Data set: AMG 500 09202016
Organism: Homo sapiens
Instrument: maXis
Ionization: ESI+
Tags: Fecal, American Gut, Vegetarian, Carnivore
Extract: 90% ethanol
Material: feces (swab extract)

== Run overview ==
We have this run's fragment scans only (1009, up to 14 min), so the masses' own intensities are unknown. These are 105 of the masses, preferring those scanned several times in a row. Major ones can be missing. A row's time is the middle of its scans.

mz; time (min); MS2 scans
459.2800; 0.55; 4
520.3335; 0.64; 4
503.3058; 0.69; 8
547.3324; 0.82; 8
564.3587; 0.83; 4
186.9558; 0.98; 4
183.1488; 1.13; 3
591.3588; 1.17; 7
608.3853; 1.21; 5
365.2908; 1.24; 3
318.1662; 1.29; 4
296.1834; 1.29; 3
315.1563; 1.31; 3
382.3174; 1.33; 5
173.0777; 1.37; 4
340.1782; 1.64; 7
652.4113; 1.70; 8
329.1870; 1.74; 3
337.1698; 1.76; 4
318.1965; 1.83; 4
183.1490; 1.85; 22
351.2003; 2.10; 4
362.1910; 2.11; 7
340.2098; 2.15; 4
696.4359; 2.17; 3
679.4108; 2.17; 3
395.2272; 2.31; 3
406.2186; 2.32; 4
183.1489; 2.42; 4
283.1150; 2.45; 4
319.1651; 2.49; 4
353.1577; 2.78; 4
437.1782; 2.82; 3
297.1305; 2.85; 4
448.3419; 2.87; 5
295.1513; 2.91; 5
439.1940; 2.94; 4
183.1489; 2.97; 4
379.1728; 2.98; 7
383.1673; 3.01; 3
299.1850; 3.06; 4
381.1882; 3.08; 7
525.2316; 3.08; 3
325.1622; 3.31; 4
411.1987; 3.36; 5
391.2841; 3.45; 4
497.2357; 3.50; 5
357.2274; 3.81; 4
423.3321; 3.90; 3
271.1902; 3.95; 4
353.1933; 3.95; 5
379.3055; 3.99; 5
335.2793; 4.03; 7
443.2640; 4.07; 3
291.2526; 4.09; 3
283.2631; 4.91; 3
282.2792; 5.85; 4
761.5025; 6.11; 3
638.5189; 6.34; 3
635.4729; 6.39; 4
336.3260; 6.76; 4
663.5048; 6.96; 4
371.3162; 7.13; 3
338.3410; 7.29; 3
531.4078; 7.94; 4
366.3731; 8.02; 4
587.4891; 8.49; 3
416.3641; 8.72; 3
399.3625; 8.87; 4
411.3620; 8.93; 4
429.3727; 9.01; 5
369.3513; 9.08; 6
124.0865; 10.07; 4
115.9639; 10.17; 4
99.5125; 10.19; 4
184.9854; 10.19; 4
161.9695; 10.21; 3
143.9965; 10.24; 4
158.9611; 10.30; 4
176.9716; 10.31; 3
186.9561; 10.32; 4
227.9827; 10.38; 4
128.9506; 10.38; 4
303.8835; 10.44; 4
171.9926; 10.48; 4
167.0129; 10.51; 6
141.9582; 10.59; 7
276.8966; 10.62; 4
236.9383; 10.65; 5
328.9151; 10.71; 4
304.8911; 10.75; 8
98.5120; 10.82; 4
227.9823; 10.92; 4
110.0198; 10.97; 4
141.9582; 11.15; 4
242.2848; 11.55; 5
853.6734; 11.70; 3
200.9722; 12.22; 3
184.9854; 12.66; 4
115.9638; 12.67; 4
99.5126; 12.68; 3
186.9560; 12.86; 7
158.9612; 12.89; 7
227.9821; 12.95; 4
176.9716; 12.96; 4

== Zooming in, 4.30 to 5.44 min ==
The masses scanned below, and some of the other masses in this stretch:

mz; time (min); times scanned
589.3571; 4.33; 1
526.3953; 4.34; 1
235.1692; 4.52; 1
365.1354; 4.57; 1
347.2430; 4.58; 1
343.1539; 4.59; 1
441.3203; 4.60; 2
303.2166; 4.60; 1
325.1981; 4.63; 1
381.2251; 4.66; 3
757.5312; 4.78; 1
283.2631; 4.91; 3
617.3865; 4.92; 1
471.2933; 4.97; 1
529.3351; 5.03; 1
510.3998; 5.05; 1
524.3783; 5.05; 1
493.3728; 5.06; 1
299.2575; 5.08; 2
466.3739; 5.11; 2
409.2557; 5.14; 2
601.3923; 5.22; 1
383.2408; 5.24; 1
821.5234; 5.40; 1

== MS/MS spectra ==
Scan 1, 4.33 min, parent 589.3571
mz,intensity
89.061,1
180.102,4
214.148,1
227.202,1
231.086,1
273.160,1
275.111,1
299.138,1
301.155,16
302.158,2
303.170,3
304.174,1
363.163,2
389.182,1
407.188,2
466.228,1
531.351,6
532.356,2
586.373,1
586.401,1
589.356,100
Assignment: Tentative composition C28H54NaO11+. This scan alone may not settle the call. Estimated probability 0.52.
Ranked candidates for C28H54O11 [M+Na]+: CCCCCCCCCCCC(=O)OCCOCCOCCOCCOCCOCCOCCOCC(=O)O (32%); other (68%)

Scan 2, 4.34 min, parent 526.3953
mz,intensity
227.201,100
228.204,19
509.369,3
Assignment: Likely CCCCCCCCCCCC(=O)OCCOCCOCCOCCOCCOCCOCCO or a close isomer (C26H52O9, [M+NH4]+). Estimated probability 0.73.
Peak formulas, by exact mass: 227.201: C14H27O2+

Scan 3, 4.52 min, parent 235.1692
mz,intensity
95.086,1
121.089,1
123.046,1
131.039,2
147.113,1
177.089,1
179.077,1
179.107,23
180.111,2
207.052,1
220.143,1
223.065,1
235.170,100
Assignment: [M+H]+ of C15H22O2, probably 3,5-Ditert-butyl-4-hydroxybenzaldehyde, CC(C)(C)c1cc(C=O)cc(C(C)(C)C)c1O. This scan alone may not settle the call. Estimated probability 0.74.
Peak formulas, by exact mass: 95.086: C7H11+; 179.107: C11H15O2+ (*c1cc(C=O)cc(C(C)(C)C)c1O); 235.170: precursor
Ranked candidates for C15H22O2 [M+H]+: 3,5-Ditert-butyl-4-hydroxybenzaldehyde, CC(C)(C)c1cc(C=O)cc(C(C)(C)C)c1O (74%); 3,5-Di-tert-butylsalicylaldehyde, CC(C)(C)c1cc(C=O)c(O)c(C(C)(C)C)c1 (11%); other (15%)

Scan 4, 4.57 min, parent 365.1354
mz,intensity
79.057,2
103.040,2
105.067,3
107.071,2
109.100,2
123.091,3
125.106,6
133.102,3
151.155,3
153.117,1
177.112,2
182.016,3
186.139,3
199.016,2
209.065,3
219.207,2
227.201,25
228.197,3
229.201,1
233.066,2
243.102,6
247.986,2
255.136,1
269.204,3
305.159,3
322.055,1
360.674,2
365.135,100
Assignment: Composition C20H22NaO5+; not identified further. This ion alone may not settle the call.

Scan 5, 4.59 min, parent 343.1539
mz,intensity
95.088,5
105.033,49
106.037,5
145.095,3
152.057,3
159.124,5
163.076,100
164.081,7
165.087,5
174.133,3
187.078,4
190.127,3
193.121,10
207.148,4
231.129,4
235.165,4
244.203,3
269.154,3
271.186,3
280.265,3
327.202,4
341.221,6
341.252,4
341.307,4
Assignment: [M+H]+ of C20H22O5; a weak lead is Di(propylene glycol) dibenzoate, CC(COCC(C)OC(=O)c1ccccc1)OC(=O)c1ccccc1 or something close to it. This scan alone may not settle the call. Estimated probability 0.69.
Peak formulas, by exact mass: 105.033: C7H5O+; 163.076: C10H11O2+
Ranked candidates for C20H22O5 [M+H]+: Di(propylene glycol) dibenzoate, CC(COCC(C)OC(=O)c1ccccc1)OC(=O)c1ccccc1 (39%); 2-(2-benzoyloxypropoxy)propyl benzoate, CC(COC(=O)c1ccccc1)OCC(C)OC(=O)c1ccccc1 (11%); 3-(3-benzoyloxypropoxy)propyl benzoate, O=C(OCCCOCCCOC(=O)c1ccccc1)c1ccccc1 (8%); 3-(2-benzoyloxypropoxy)propyl benzoate, CC(COCCCOC(=O)c1ccccc1)OC(=O)c1ccccc1 (5%); other (37%)

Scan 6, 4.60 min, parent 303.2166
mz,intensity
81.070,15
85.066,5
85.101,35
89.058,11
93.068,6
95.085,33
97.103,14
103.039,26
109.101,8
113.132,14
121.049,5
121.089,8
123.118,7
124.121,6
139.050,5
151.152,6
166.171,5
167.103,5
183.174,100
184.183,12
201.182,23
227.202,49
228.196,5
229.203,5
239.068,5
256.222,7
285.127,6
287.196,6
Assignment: Tentative composition C16H31O5+. This scan alone may not settle the call. Estimated probability 0.88.
Peak formulas, by exact mass: 81.070: C6H9+; 85.101: C6H13+; 95.085: C7H11+; 103.039: C4H7O3+; 109.101: C8H13+; 113.132: C8H17+; 121.049: C4H9O4+; 183.174: C12H23O+

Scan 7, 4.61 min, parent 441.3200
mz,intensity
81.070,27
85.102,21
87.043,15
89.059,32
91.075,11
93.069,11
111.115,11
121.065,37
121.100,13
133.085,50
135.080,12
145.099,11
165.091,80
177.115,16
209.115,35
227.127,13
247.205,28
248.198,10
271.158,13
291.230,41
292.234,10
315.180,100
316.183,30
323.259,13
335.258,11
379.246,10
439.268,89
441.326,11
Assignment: [M+H]+ of C25H44O6; a weak lead is CCCCCCC(C)(C)c1ccc(OCCOCCOCCOCCOCCO)cc1 or something close to it. Estimated probability 0.50.
Peak formulas, by exact mass: 81.070: C6H9+; 85.102: C6H13+; 87.043: C4H7O2+; 91.075: C4H11O2+; 93.069: C7H9+; 121.065: C8H9O+; 135.080: C9H11O+; 165.091: C10H13O2+; 227.127: C12H19O4+; 247.205: C17H27O+; 291.230: C19H31O2+; 315.180: C16H27O6+; 335.258: C21H35O3+; 379.246: C22H35O5+
Ranked candidates for C25H44O6 [M+H]+: CCCCCCC(C)(C)c1ccc(OCCOCCOCCOCCOCCO)cc1 (21%); CCCCCCCCCc1ccc(OCCOCCOCCOCCOCCO)cc1 (12%); other (67%)

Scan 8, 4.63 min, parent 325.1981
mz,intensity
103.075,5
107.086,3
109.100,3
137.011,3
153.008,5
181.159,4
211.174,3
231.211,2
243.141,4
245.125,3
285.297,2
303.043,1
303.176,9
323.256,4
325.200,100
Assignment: By mass alone: 109.100 C8H13+, 103.075 C5H11O2+. Formula: undetermined. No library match.

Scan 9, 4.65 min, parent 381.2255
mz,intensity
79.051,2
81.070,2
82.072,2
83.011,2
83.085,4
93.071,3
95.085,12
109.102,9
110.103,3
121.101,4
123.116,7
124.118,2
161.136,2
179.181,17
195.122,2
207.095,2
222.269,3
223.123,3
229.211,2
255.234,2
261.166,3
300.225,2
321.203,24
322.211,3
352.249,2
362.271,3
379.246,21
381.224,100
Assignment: Composition C19H34NaO6+; not identified further. This scan alone may not settle the call.

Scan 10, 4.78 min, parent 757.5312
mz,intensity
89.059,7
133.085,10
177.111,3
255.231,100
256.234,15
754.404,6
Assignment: Likely CCCCCCCCCCCCCC(=O)OCCOCCOCCOCCOCCOCCOCCOCCOCCOCCOCCOCCO or a close isomer (C38H76O14, [M+H]+). Estimated probability 0.72.
Peak formulas, by exact mass: 89.059: C4H9O2+; 133.085: C6H13O3+; 255.231: C16H31O2+

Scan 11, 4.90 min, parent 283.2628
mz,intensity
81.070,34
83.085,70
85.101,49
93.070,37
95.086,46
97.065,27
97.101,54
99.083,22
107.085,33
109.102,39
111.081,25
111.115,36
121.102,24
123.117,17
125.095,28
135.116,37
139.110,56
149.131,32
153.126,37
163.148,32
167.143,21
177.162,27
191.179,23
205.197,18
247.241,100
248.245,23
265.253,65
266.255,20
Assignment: Composition C18H35O2+; not identified further. Estimated probability 1.00.
Peak formulas, by exact mass: 81.070: C6H9+; 83.085: C6H11+; 85.101: C6H13+; 93.070: C7H9+; 95.086: C7H11+; 97.065: C6H9O+; 97.101: C7H13+; 107.085: C8H11+; 121.102: C9H13+; 123.117: C9H15+; 125.095: C8H13O+; 135.116: C10H15+; 149.131: C11H17+; 153.126: C10H17O+; 167.143: C11H19O+; 247.241: C18H31+; 265.253: C18H33O+

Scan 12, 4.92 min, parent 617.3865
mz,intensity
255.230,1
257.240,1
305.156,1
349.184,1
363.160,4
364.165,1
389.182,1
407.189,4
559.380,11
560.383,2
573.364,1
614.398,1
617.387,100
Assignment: Likely formula C30H58O11 ([M+Na]+, ion C30H58NaO11+). Estimated probability 0.99.
Peak formulas, by exact mass: 255.230: C16H31O2+; 305.156: C12H26NaO7+; 363.160: C14H28NaO9+; 617.387: precursor
Ranked candidates for C30H58O11 [M+Na]+: CCCCCCCCCCCCCC(=O)OCCOCCOCCOCCOCCOCCOCCOCC(=O)O (in silico) (22%); other (78%)

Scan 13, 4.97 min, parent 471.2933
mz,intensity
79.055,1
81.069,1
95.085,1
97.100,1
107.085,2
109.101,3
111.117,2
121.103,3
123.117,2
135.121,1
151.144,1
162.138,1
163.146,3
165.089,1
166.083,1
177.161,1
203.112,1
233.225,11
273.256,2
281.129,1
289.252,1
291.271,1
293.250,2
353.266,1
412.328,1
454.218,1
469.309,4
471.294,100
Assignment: By mass alone: 111.117 C8H15+, 109.101 C8H13+, 107.085 C8H11+, 95.085 C7H11+, 81.069 C6H9+, 79.055 C6H7+. Formula: undetermined. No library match.

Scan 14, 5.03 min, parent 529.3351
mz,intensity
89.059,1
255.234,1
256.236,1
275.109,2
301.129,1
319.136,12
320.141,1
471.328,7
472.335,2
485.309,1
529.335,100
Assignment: Likely formula C26H50O9 ([M+Na]+, ion C26H50NaO9+). Estimated probability 0.99.
Peak formulas, by exact mass: 89.059: C4H9O2+; 275.109: C10H20NaO7+; 319.136: C12H24NaO8+; 471.328: C24H48NaO7+; 529.335: precursor
Ranked candidates for C26H50O9 [M+Na]+: CCCCCCCCCCCCCC(=O)OCCOCCOCCOCCOCCOCC(=O)O (in silico) (21%); other (79%)

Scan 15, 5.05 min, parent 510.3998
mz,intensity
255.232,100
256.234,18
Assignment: [M+NH4]+ of C26H52O8; a weak lead is CCCCCCCCCCCCCC(=O)OCCOCCOCCOCCOCCOCCO or something close to it. Estimated probability 0.60.
Peak formulas, by exact mass: 255.232: C16H31O2+

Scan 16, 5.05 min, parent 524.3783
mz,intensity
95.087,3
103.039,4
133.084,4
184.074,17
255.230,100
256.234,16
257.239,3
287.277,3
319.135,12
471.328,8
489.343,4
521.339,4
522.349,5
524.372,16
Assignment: Elutes with scan 14, and together they fit one molecule, C26H50O9, as [M+Na]+ there and [M+NH4]+ here. The ion is then C26H54NO9+.
Peak formulas, by exact mass: 103.039: C4H7O3+; 255.230: C16H31O2+; 471.328: C26H47O7+; 489.343: C26H49O8+; 524.372: precursor

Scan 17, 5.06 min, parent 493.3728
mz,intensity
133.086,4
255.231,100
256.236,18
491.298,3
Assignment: Elutes with scan 15, and the two masses fit one molecule, C26H52O8, as [M+NH4]+ there and [M+H]+ here. [M+H]+ of C26H52O8; a weak lead is CCCCCCCCCCCCCC(=O)OCCOCCOCCOCCOCCOCCO or something close to it. Estimated probability 0.68.
Peak formulas, by exact mass: 133.086: C6H13O3+; 255.231: C16H31O2+

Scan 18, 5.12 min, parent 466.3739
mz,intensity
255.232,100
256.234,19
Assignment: [M+NH4]+ of C24H48O7; a weak lead is CCCCCCCCCCCCCC(=O)OCCOCCOCCOCCOCCO or something close to it. Estimated probability 0.67.
Peak formulas, by exact mass: 255.232: C16H31O2+

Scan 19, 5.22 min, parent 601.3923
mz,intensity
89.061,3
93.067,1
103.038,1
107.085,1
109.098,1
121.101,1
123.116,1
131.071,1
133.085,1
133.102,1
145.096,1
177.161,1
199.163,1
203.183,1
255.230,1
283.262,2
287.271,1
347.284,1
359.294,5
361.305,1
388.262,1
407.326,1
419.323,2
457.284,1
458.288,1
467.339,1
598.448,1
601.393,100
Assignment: By mass alone: 133.102 C10H13+, 123.116 C9H15+, 121.101 C9H13+, 107.085 C8H11+. Formula: undetermined. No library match.

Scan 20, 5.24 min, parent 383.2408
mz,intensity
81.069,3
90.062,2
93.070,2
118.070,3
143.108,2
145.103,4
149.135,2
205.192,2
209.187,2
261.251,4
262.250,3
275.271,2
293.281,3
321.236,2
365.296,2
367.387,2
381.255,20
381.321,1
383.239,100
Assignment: By mass alone: 93.070 C7H9+, 81.069 C6H9+. Formula: undetermined. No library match.

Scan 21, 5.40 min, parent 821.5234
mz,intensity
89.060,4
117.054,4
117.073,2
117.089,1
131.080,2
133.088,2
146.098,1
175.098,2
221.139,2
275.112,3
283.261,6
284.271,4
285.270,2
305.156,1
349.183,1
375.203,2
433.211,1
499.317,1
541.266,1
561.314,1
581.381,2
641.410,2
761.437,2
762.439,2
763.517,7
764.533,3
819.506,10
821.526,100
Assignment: By mass alone: 117.054 C5H9O3+, 89.060 C4H9O2+. Possible markers: 89.060 (polyethylene glycol unit). Formula: undetermined. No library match.

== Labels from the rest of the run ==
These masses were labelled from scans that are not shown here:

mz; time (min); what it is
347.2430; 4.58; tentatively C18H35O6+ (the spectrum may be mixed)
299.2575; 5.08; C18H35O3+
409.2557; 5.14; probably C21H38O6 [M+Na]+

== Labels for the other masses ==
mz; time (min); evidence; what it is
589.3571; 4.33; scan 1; tentatively C28H54NaO11+
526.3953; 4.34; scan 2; likely CCCCCCCCCCCC(=O)OCCOCCOCCOCCOCCOCCOCCO or an isomer, C26H52O9 [M+NH4]+, usually a lab contaminant
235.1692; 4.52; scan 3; likely 3,5-Ditert-butyl-4-hydroxybenzaldehyde, C15H22O2 [M+H]+, usually a lab contaminant
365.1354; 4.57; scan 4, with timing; probably [M+Na]+ of the molecule that gives 343.1539 (tentatively Di(propylene glycol) dibenzoate or an isomer), usually a lab contaminant
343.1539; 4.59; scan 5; tentatively Di(propylene glycol) dibenzoate or an isomer, C20H22O5 [M+H]+, usually a lab contaminant
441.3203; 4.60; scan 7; tentatively CCCCCCC(C)(C)c1ccc(OCCOCCOCCOCCOCCO)cc1 or an isomer, C25H44O6 [M+H]+, usually a lab contaminant
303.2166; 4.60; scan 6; tentatively C16H31O5+
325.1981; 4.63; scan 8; unknown
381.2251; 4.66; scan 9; probably C19H34NaO6+
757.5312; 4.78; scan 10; likely CCCCCCCCCCCCCC(=O)OCCOCCOCCOCCOCCOCCOCCOCCOCCOCCOCCOCCO or an isomer, C38H76O14 [M+H]+, usually a lab contaminant
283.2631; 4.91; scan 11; C18H35O2+
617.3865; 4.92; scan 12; probably C30H58O11 [M+Na]+
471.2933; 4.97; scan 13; unknown
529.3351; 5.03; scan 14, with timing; probably [M+Na]+ of the molecule that gives 524.3783 (C26H50O9)
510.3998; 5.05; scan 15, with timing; probably [M+NH4]+ of the molecule that gives 493.3728 (tentatively CCCCCCCCCCCCCC(=O)OCCOCCOCCOCCOCCOCCO or an isomer), usually a lab contaminant
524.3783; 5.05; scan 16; probably C26H50O9 [M+NH4]+
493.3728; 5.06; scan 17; tentatively CCCCCCCCCCCCCC(=O)OCCOCCOCCOCCOCCOCCO or an isomer, C26H52O8 [M+H]+, usually a lab contaminant
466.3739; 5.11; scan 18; tentatively CCCCCCCCCCCCCC(=O)OCCOCCOCCOCCOCCO or an isomer, C24H48O7 [M+NH4]+, usually a lab contaminant
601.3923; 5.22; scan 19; unknown
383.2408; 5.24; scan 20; unknown
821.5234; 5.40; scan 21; unknown

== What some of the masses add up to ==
- At 4.59 min, 2 masses probably come from one molecule, tentatively Di(propylene glycol) dibenzoate or an isomer (C20H22O5), usually a lab contaminant: 343.1539 [M+H]+ and 365.1354 [M+Na]+.
- At 5.05 min, 2 masses probably come from one molecule, C26H50O9: 524.3783 [M+NH4]+ and 529.3351 [M+Na]+.
- At 5.06 min, 2 masses probably come from one molecule, tentatively CCCCCCCCCCCCCC(=O)OCCOCCOCCOCCOCCOCCO or an isomer (C26H52O8), usually a lab contaminant: 493.3728 [M+H]+ and 510.3998 [M+NH4]+.